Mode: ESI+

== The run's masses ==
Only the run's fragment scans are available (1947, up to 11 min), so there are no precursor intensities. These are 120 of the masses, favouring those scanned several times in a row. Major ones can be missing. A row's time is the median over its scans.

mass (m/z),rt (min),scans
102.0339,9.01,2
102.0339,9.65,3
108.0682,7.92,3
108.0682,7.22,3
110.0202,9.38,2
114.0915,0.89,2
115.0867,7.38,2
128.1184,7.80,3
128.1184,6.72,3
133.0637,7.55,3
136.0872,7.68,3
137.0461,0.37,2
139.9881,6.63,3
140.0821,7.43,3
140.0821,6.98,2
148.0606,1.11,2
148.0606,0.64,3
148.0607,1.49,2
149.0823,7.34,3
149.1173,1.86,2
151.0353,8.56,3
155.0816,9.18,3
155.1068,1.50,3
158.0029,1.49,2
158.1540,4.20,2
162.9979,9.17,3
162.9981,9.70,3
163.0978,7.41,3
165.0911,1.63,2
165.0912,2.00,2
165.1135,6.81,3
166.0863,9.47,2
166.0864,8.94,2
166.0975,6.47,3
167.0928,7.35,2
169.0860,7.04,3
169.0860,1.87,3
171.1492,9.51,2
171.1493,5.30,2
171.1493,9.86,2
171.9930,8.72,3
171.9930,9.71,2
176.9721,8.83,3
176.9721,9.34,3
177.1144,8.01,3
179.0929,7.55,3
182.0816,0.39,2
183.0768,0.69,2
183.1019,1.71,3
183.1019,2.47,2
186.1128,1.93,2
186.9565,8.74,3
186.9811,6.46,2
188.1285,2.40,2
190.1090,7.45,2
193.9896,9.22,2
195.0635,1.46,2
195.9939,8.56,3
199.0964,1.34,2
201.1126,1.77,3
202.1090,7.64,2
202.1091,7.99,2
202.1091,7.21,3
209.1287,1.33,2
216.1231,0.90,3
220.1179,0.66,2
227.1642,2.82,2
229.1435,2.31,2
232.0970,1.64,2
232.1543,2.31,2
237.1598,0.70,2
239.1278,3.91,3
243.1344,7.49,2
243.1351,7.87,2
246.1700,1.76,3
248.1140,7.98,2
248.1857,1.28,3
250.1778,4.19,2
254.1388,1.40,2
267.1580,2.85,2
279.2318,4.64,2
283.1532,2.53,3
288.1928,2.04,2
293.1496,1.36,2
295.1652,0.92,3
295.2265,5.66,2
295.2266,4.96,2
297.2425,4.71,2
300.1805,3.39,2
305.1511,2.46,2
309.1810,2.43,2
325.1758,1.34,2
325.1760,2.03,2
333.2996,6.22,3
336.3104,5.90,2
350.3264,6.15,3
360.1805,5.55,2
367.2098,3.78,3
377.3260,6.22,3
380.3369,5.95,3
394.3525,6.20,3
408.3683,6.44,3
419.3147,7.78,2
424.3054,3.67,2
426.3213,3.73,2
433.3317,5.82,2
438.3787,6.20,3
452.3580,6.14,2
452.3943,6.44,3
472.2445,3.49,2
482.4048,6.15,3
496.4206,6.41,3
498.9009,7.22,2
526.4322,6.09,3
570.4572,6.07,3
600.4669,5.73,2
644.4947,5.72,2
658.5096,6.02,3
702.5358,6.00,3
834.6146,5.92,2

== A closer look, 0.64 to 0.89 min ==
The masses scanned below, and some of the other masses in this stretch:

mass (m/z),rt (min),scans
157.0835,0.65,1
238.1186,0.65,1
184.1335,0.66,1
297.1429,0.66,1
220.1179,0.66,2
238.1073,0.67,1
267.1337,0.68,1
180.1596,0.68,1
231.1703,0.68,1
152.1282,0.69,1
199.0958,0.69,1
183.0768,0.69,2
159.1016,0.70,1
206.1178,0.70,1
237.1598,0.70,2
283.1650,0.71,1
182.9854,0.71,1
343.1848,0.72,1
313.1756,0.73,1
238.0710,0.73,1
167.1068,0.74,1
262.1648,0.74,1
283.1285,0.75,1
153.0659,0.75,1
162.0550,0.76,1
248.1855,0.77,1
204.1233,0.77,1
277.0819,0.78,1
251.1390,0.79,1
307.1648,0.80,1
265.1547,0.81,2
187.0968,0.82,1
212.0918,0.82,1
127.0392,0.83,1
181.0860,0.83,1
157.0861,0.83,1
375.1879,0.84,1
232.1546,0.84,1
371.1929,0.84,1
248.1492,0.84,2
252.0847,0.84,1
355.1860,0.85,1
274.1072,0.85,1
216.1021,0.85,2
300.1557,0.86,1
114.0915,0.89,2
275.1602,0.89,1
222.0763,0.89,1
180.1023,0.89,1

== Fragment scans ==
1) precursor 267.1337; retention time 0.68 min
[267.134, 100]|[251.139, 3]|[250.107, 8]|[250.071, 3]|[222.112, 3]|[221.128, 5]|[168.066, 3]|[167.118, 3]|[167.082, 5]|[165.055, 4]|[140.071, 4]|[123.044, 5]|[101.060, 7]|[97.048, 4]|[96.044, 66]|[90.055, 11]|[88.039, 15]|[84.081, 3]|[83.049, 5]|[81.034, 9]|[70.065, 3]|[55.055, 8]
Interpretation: The ion is C13H19N2O4+. (p = 0.94).
Fragment ions: 55.055 C4H7+; 70.065 C4H8N+; 81.034 C5H5O+; 83.049 C5H7O+; 84.081 C5H10N+; 88.039 C3H6NO2+; 90.055 C3H8NO2+; 96.044 C5H6NO+; 101.060 C5H9O2+; 123.044 C7H7O2+; 140.071 C7H10NO2+; 165.055 C9H9O3+; 167.082 C8H11N2O2+; 167.118 C9H15N2O+; 168.066 C8H10NO3+; 221.128 C12H17N2O2+; 222.112 C12H16NO3+; 250.107 C13H16NO4+; 267.134 C13H19N2O4+ precursor

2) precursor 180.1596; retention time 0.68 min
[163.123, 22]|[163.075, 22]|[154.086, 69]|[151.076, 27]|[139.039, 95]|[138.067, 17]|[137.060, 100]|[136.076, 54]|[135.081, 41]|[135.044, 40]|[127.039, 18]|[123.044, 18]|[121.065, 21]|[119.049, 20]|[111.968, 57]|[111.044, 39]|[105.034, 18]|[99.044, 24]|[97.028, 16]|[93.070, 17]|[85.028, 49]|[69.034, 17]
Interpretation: Formula: undetermined. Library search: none.

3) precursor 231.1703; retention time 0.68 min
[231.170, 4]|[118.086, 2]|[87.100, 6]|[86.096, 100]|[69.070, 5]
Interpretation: Tentatively H-Ile-Val-OH, CCC(C)C(N)C(=O)NC(C(=O)O)C(C)C or a related isomer (C11H22N2O3, [M+H]+). (p = 0.52).
Fragment ions: 69.070 C5H9+; 86.096 C5H12N+; 231.170 C11H23N2O3+ precursor

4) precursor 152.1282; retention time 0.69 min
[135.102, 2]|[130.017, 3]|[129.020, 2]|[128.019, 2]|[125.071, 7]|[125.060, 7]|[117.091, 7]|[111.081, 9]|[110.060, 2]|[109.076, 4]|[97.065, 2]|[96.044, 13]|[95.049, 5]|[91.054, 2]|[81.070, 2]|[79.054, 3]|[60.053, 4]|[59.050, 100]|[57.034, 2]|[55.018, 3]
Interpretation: C6H18NO3+; most likely C6H14O3 as [M+NH4]+. No structure assigned. (p = 0.93).
Fragment ions: 59.050 C3H7O+; 117.091 C6H13O2+
Chance of each structure for C6H14O3 [M+NH4]+: 11% poly(propylene glycol) macromolecule, CC(O)COC(C)CO; 7% 1,1'-oxydi-2-propanol, CC(O)COCC(C)O; 82% none of these

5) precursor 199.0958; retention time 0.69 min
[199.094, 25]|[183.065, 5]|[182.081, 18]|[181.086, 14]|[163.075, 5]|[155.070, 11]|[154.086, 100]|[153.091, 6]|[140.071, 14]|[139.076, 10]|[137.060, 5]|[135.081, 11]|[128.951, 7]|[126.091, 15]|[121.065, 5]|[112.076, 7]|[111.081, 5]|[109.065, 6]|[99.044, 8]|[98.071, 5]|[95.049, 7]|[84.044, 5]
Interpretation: Best ion formula, uncertain: C10H15O4+. This scan alone may not settle the call. Much of the strong signal is not assigned to this ion.

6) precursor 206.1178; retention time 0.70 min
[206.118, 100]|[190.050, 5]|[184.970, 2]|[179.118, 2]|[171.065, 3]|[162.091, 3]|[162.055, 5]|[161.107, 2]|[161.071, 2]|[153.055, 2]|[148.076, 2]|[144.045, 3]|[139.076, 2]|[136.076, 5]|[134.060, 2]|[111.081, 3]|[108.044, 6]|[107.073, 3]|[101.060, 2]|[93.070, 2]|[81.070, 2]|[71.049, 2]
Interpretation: C12H16NO2+; most likely C12H15NO2 as [M+H]+. No structure assigned. (p = 0.76).
Fragment ions: 71.049 C4H7O+; 81.070 C6H9+; 93.070 C7H9+; 101.060 C5H9O2+; 107.073 C7H9N+•; 108.044 C6H6NO+; 111.081 C7H11O+; 134.060 C8H8NO+; 136.076 C8H10NO+; 139.076 C8H11O2+; 144.045 C9H6NO+; 148.076 C9H10NO+; 162.055 C9H8NO2+; 162.091 C10H12NO+; 206.118 C12H16NO2+ precursor

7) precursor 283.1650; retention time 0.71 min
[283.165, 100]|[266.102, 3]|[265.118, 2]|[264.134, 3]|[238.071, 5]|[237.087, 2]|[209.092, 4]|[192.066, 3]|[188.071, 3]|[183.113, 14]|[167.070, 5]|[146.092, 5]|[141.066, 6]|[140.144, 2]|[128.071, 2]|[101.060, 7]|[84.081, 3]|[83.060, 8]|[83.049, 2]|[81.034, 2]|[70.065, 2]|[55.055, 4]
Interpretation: Best ion formula, uncertain: C14H23N2O4+. This scan alone may not settle the call. (p = 0.83).
Fragment ions: 55.055 C4H7+; 70.065 C4H8N+; 81.034 C5H5O+; 83.049 C5H7O+; 83.060 C4H7N2+; 84.081 C5H10N+; 101.060 C5H9O2+; 128.071 C6H10NO2+; 140.144 C9H18N+; 141.066 C6H9N2O2+; 167.070 C9H11O3+; 183.113 C9H15N2O2+; 188.071 C11H10NO2+; 209.092 C10H13N2O3+; 283.165 C14H23N2O4+ precursor

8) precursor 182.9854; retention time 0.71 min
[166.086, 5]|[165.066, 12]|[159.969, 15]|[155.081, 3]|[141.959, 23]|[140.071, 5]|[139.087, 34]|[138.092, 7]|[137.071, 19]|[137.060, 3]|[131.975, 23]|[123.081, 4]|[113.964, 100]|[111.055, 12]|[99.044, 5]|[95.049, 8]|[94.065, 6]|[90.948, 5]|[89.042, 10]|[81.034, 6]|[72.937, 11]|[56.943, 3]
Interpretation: Likely iron adduct ion: FeC5H7N2O2+. (p = 0.94)

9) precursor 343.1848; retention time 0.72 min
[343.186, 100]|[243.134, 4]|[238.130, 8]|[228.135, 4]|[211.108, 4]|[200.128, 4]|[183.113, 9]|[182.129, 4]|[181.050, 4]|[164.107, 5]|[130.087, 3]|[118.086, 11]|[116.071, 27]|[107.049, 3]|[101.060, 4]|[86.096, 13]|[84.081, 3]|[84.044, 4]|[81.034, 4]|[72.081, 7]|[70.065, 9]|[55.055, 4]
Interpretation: Best ion formula, uncertain: C16H27N2O6+. This scan alone may not settle the call. (p = 0.67).
Fragment ions: 55.055 C4H7+; 70.065 C4H8N+; 72.081 C4H10N+; 81.034 C5H5O+; 84.044 C4H6NO+; 84.081 C5H10N+; 86.096 C5H12N+; 101.060 C5H9O2+; 107.049 C7H7O+; 116.071 C5H10NO2+; 118.086 C5H12NO2+; 130.087 C6H12NO2+; 164.107 C10H14NO+; 181.050 C9H9O4+; 183.113 C9H15N2O2+; 200.128 C10H18NO3+; 211.108 C10H15N2O3+; 238.130 C9H20NO6+; 243.134 C11H19N2O4+; 343.186 C16H27N2O6+ precursor

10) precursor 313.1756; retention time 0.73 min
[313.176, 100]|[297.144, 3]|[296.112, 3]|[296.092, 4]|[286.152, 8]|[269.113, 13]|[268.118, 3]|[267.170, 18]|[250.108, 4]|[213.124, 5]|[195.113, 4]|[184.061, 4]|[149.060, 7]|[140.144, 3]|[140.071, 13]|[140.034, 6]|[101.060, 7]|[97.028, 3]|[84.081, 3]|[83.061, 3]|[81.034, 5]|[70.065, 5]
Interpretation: C15H25N2O5+; most likely C15H24N2O5 as [M+H]+. No structure assigned. (p = 0.75).
Fragment ions: 70.065 C4H8N+; 81.034 C5H5O+; 83.061 C4H7N2+; 84.081 C5H10N+; 97.028 C5H5O2+; 101.060 C5H9O2+; 140.034 C6H6NO3+; 140.071 C7H10NO2+; 140.144 C9H18N+; 149.060 C9H9O2+; 184.061 C8H10NO4+; 195.113 C10H15N2O2+; 213.124 C10H17N2O3+; 250.108 C13H16NO4+; 267.170 C14H23N2O3+; 268.118 C13H18NO5+; 269.113 C12H17N2O5+; 286.152 C13H22N2O5+•; 297.144 C14H21N2O5+; 313.176 C15H25N2O5+ precursor

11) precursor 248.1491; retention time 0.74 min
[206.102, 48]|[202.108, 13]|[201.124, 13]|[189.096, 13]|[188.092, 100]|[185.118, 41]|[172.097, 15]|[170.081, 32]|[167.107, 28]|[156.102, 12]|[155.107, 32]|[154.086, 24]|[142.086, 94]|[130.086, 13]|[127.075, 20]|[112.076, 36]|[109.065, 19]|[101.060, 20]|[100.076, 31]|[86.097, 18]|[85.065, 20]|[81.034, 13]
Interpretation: Best ion formula, uncertain: C11H22NO5+. (p = 0.78).
Fragment ions: 81.034 C5H5O+; 85.065 C5H9O+; 86.097 C5H12N+; 100.076 C5H10NO+; 101.060 C5H9O2+; 109.065 C7H9O+; 112.076 C6H10NO+; 127.075 C7H11O2+; 130.086 C6H12NO2+; 142.086 C7H12NO2+; 154.086 C8H12NO2+; 155.107 C9H15O2+; 156.102 C8H14NO2+; 167.107 C10H15O2+; 170.081 C8H12NO3+; 172.097 C8H14NO3+; 185.118 C10H17O3+; 188.092 C8H14NO4+; 202.108 C9H16NO4+; 206.102 C8H16NO5+

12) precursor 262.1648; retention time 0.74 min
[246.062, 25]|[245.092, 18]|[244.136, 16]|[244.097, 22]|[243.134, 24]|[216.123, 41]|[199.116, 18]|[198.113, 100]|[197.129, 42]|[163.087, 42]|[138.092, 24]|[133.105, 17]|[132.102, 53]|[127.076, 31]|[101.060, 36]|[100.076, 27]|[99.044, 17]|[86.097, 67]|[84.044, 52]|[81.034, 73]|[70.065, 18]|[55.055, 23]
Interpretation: Best ion formula, uncertain: C12H24NO5+. This scan alone may not settle the call. (p = 0.72).
Fragment ions: 55.055 C4H7+; 70.065 C4H8N+; 81.034 C5H5O+; 84.044 C4H6NO+; 86.097 C5H12N+; 99.044 C5H7O2+; 100.076 C5H10NO+; 101.060 C5H9O2+; 127.076 C7H11O2+; 132.102 C6H14NO2+; 138.092 C8H12NO+; 198.113 C10H16NO3+; 216.123 C10H18NO4+

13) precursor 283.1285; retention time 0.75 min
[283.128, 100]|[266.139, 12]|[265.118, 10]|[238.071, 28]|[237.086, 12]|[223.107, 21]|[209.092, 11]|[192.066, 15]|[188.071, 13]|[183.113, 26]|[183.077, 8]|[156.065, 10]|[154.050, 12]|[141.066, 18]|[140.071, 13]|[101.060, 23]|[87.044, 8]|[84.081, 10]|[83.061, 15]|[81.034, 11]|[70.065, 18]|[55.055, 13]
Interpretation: The ion is C13H19N2O5+. (p = 0.96).
Fragment ions: 55.055 C4H7+; 70.065 C4H8N+; 81.034 C5H5O+; 83.061 C4H7N2+; 84.081 C5H10N+; 87.044 C4H7O2+; 101.060 C5H9O2+; 140.071 C7H10NO2+; 141.066 C6H9N2O2+; 154.050 C7H8NO3+; 156.065 C7H10NO3+; 183.077 C8H11N2O3+; 183.113 C9H15N2O2+; 188.071 C11H10NO2+; 192.066 C10H10NO3+; 209.092 C10H13N2O3+; 223.107 C11H15N2O3+; 238.071 C11H12NO5+; 265.118 C13H17N2O4+; 283.128 C13H19N2O5+ precursor

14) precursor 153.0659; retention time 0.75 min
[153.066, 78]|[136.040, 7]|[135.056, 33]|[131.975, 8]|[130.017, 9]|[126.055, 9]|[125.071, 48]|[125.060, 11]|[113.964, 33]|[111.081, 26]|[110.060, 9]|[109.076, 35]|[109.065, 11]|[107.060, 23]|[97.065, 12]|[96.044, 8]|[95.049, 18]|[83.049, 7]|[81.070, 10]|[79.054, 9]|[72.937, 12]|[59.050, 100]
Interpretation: C7H9N2O2+; most likely C7H8N2O2 as [M+H]+. No structure assigned. (p = 0.89).
Fragment ions: 59.050 C3H7O+; 79.054 C6H7+; 81.070 C6H9+; 83.049 C5H7O+; 95.049 C6H7O+; 96.044 C5H6NO+; 97.065 C6H9O+; 107.060 C6H7N2+; 109.076 C6H9N2+; 110.060 C6H8NO+; 125.071 C6H9N2O+; 126.055 C6H8NO2+; 135.056 C7H7N2O+; 136.040 C7H6NO2+; 153.066 C7H9N2O2+ precursor
Chance of each structure for C7H8N2O2 [M+H]+: 28% 3,5-diaminobenzoic acid, Nc1cc(N)cc(C(=O)O)c1; 3% 3,4-Diaminobenzoic acid, Nc1ccc(C(=O)O)cc1N; 69% none of these

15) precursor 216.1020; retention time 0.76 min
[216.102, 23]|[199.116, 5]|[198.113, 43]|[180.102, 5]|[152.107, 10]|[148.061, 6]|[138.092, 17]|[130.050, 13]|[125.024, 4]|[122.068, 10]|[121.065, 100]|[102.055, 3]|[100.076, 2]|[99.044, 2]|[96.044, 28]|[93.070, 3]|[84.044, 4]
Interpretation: Best ion formula, uncertain: C13H14NO2+. (p = 0.88).
Fragment ions: 96.044 C5H6NO+; 121.065 C8H9O+; 216.102 C13H14NO2+ precursor

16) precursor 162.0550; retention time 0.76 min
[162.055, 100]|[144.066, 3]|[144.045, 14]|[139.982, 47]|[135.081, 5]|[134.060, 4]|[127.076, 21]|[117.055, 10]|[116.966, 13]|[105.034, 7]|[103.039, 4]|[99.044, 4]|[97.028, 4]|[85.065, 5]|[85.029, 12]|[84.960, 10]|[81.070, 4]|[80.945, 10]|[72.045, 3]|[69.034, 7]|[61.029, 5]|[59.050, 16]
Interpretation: C9H8NO2+; most likely C9H7NO2 as [M+H]+. No structure assigned.

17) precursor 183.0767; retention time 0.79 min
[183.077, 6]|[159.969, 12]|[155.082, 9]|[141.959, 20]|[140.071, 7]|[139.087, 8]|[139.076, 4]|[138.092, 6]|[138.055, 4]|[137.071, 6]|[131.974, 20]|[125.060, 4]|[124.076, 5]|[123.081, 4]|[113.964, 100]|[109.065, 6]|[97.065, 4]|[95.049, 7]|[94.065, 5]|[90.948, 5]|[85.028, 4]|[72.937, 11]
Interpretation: The ion is C8H11N2O3+. Another ion of the same compound would help confirm this. Much of the strong signal is not assigned to this ion.

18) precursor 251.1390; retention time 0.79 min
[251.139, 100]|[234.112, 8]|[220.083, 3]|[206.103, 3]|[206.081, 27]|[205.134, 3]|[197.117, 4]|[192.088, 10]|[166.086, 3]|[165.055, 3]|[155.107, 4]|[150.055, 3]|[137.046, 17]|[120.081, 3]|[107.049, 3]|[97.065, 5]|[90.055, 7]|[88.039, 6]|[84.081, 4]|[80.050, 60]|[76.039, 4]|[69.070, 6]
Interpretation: Best ion formula, uncertain: C13H19N2O3+. (p = 0.81).
Fragment ions: 69.070 C5H9+; 76.039 C2H6NO2+; 80.050 C5H6N+; 84.081 C5H10N+; 88.039 C3H6NO2+; 90.055 C3H8NO2+; 97.065 C6H9O+; 107.049 C7H7O+; 120.081 C8H10N+; 150.055 C8H8NO2+; 155.107 C9H15O2+; 165.055 C9H9O3+; 166.086 C9H12NO2+; 197.117 C11H17O3+; 205.134 C12H17N2O+; 206.081 C11H12NO3+; 234.112 C13H16NO3+; 251.139 C13H19N2O3+ precursor

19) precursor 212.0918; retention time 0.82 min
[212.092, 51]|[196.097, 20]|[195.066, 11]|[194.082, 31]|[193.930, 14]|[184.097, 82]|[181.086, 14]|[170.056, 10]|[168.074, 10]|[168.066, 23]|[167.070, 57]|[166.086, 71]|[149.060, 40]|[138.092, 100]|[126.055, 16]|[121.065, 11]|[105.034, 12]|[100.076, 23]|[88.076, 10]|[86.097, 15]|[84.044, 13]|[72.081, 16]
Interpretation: The ion is C10H14NO4+. (p = 1.00).
Fragment ions: 72.081 C4H10N+; 84.044 C4H6NO+; 88.076 C4H10NO+; 100.076 C5H10NO+; 105.034 C7H5O+; 121.065 C8H9O+; 126.055 C6H8NO2+; 138.092 C8H12NO+; 149.060 C9H9O2+; 166.086 C9H12NO2+; 167.070 C9H11O3+; 168.066 C8H10NO3+; 184.097 C9H14NO3+; 194.082 C10H12NO3+; 195.066 C10H11O4+; 212.092 C10H14NO4+ precursor

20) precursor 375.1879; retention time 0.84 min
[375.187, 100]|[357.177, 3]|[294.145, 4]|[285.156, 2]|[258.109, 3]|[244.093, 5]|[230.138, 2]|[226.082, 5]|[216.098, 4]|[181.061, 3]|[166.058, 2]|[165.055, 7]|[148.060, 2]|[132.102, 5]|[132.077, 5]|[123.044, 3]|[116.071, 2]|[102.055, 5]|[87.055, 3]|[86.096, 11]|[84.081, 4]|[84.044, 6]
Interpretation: C15H27N4O7+; most likely C15H26N4O7 as [M+H]+. No structure assigned. (p = 0.95).
Fragment ions: 84.044 C4H6NO+; 84.081 C5H10N+; 86.096 C5H12N+; 87.055 C3H7N2O+; 102.055 C4H8NO2+; 116.071 C5H10NO2+; 123.044 C7H7O2+; 132.077 C4H10N3O2+; 132.102 C6H14NO2+; 148.060 C5H10NO4+; 165.055 C9H9O3+; 181.061 C8H9N2O3+; 216.098 C8H14N3O4+; 226.082 C9H12N3O4+; 230.138 C11H20NO4+; 244.093 C9H14N3O5+; 258.109 C10H16N3O5+; 285.156 C12H21N4O4+; 294.145 C14H20N3O4+; 357.177 C15H25N4O6+; 375.187 C15H27N4O7+ precursor

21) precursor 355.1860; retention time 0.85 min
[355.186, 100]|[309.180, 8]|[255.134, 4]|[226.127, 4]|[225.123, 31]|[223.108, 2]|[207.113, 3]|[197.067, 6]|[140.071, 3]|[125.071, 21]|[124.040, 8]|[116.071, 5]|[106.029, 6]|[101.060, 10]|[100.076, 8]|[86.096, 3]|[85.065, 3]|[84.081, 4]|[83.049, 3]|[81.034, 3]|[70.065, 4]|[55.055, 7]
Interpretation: Best ion formula, uncertain: C17H27N2O6+. (p = 0.83).
Fragment ions: 55.055 C4H7+; 70.065 C4H8N+; 81.034 C5H5O+; 83.049 C5H7O+; 84.081 C5H10N+; 85.065 C5H9O+; 86.096 C5H12N+; 100.076 C5H10NO+; 101.060 C5H9O2+; 106.029 C6H4NO+; 116.071 C5H10NO2+; 124.040 C6H6NO2+; 125.071 C6H9N2O+; 140.071 C7H10NO2+; 207.113 C11H15N2O2+; 223.108 C11H15N2O3+; 225.123 C11H17N2O3+; 255.134 C12H19N2O4+; 309.180 C16H25N2O4+; 355.186 C17H27N2O6+ precursor
Chance of each structure for C17H26N2O6 [M+H]+: 7% CC(C)(CO)C(O)C(=O)NCCC(=O)NCCc1ccc(O)c(O)c1; 3% CC(C)CC1C(=O)N2CCCC2C2(O)OC(C(=O)O)(C(C)C)C(=O)N12; 90% none of these

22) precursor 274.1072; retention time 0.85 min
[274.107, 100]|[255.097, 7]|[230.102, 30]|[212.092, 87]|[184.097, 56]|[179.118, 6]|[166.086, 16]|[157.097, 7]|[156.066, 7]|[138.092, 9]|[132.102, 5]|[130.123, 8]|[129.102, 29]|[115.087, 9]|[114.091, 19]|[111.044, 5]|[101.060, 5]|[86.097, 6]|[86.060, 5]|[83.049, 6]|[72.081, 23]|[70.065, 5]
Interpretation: Best ion formula, uncertain: C15H16NO4+. This scan alone may not settle the call.

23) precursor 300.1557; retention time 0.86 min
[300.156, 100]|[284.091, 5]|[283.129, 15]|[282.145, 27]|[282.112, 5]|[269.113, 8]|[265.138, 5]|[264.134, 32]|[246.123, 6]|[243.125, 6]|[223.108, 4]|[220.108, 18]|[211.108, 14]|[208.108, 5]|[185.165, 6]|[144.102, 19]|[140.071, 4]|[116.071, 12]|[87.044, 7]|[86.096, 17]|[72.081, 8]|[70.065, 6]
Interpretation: C13H22N3O5+; most likely C13H21N3O5 as [M+H]+. No structure assigned. (p = 0.80).
Fragment ions: 70.065 C4H8N+; 72.081 C4H10N+; 86.096 C5H12N+; 87.044 C4H7O2+; 116.071 C5H10NO2+; 140.071 C7H10NO2+; 144.102 C7H14NO2+; 185.165 C10H21N2O+; 208.108 C10H14N3O2+; 211.108 C10H15N2O3+; 220.108 C11H14N3O2+; 223.108 C11H15N2O3+; 246.123 C13H16N3O2+; 264.134 C13H18N3O3+; 269.113 C12H17N2O5+; 282.145 C13H20N3O4+; 283.129 C13H19N2O5+; 300.156 C13H22N3O5+ precursor

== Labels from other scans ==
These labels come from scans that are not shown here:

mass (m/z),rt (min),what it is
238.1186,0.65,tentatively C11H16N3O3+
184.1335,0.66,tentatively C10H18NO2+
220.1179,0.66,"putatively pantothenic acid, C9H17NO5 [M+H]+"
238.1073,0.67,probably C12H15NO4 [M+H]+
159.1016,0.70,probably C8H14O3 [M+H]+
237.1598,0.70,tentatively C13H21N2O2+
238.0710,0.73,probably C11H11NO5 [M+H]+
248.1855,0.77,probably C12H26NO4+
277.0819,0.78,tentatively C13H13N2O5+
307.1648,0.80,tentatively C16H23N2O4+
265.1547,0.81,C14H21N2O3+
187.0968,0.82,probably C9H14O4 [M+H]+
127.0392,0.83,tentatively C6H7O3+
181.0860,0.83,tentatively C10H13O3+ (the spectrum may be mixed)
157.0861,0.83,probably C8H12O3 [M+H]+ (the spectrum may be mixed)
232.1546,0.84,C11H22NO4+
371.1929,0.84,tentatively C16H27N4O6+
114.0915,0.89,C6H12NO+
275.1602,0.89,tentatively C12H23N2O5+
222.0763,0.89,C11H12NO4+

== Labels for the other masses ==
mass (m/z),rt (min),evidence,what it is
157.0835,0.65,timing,probably [M+Na]+ of the molecule that gives 152.1282 (C6H14O3)
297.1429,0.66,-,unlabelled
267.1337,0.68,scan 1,C13H19N2O4+
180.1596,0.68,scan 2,unlabelled
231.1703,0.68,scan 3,"tentatively H-Ile-Val-OH or an isomer, C11H22N2O3 [M+H]+"
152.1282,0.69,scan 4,probably C6H14O3 [M+NH4]+
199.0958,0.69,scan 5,tentatively C10H15O4+ (the spectrum may be mixed)
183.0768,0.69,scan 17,probably C8H11N2O3+ (the spectrum may be mixed)
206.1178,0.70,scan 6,probably C12H15NO2 [M+H]+
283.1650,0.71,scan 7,tentatively C14H23N2O4+
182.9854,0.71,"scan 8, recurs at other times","probably an iron adduct ion (perhaps background, or a peak's tail)"
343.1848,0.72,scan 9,tentatively C16H27N2O6+
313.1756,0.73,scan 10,probably C15H24N2O5 [M+H]+
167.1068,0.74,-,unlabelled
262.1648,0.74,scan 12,tentatively C12H24NO5+
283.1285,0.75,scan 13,C13H19N2O5+
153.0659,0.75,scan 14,probably C7H8N2O2 [M+H]+
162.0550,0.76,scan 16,probably C9H7NO2 [M+H]+
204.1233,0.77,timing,probably [M+NH4]+ of the molecule that gives 187.0968 (C9H14O4)
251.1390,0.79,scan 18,tentatively C13H19N2O3+
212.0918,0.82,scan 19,C10H14NO4+
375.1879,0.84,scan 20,probably C15H26N4O7 [M+H]+
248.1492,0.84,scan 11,tentatively C11H22NO5+
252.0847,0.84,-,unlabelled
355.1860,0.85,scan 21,tentatively C17H27N2O6+
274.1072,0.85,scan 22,tentatively C15H16NO4+
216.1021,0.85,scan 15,tentatively C13H14NO2+
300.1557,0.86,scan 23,probably C13H21N3O5 [M+H]+
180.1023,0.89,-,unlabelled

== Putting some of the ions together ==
- At 0.69 min, 2 masses probably come from one molecule, C6H14O3: 152.1282 [M+NH4]+ and 157.0835 [M+Na]+.
- At 0.82 min, 2 masses probably come from one molecule, C9H14O4: 187.0968 [M+H]+ and 204.1233 [M+NH4]+.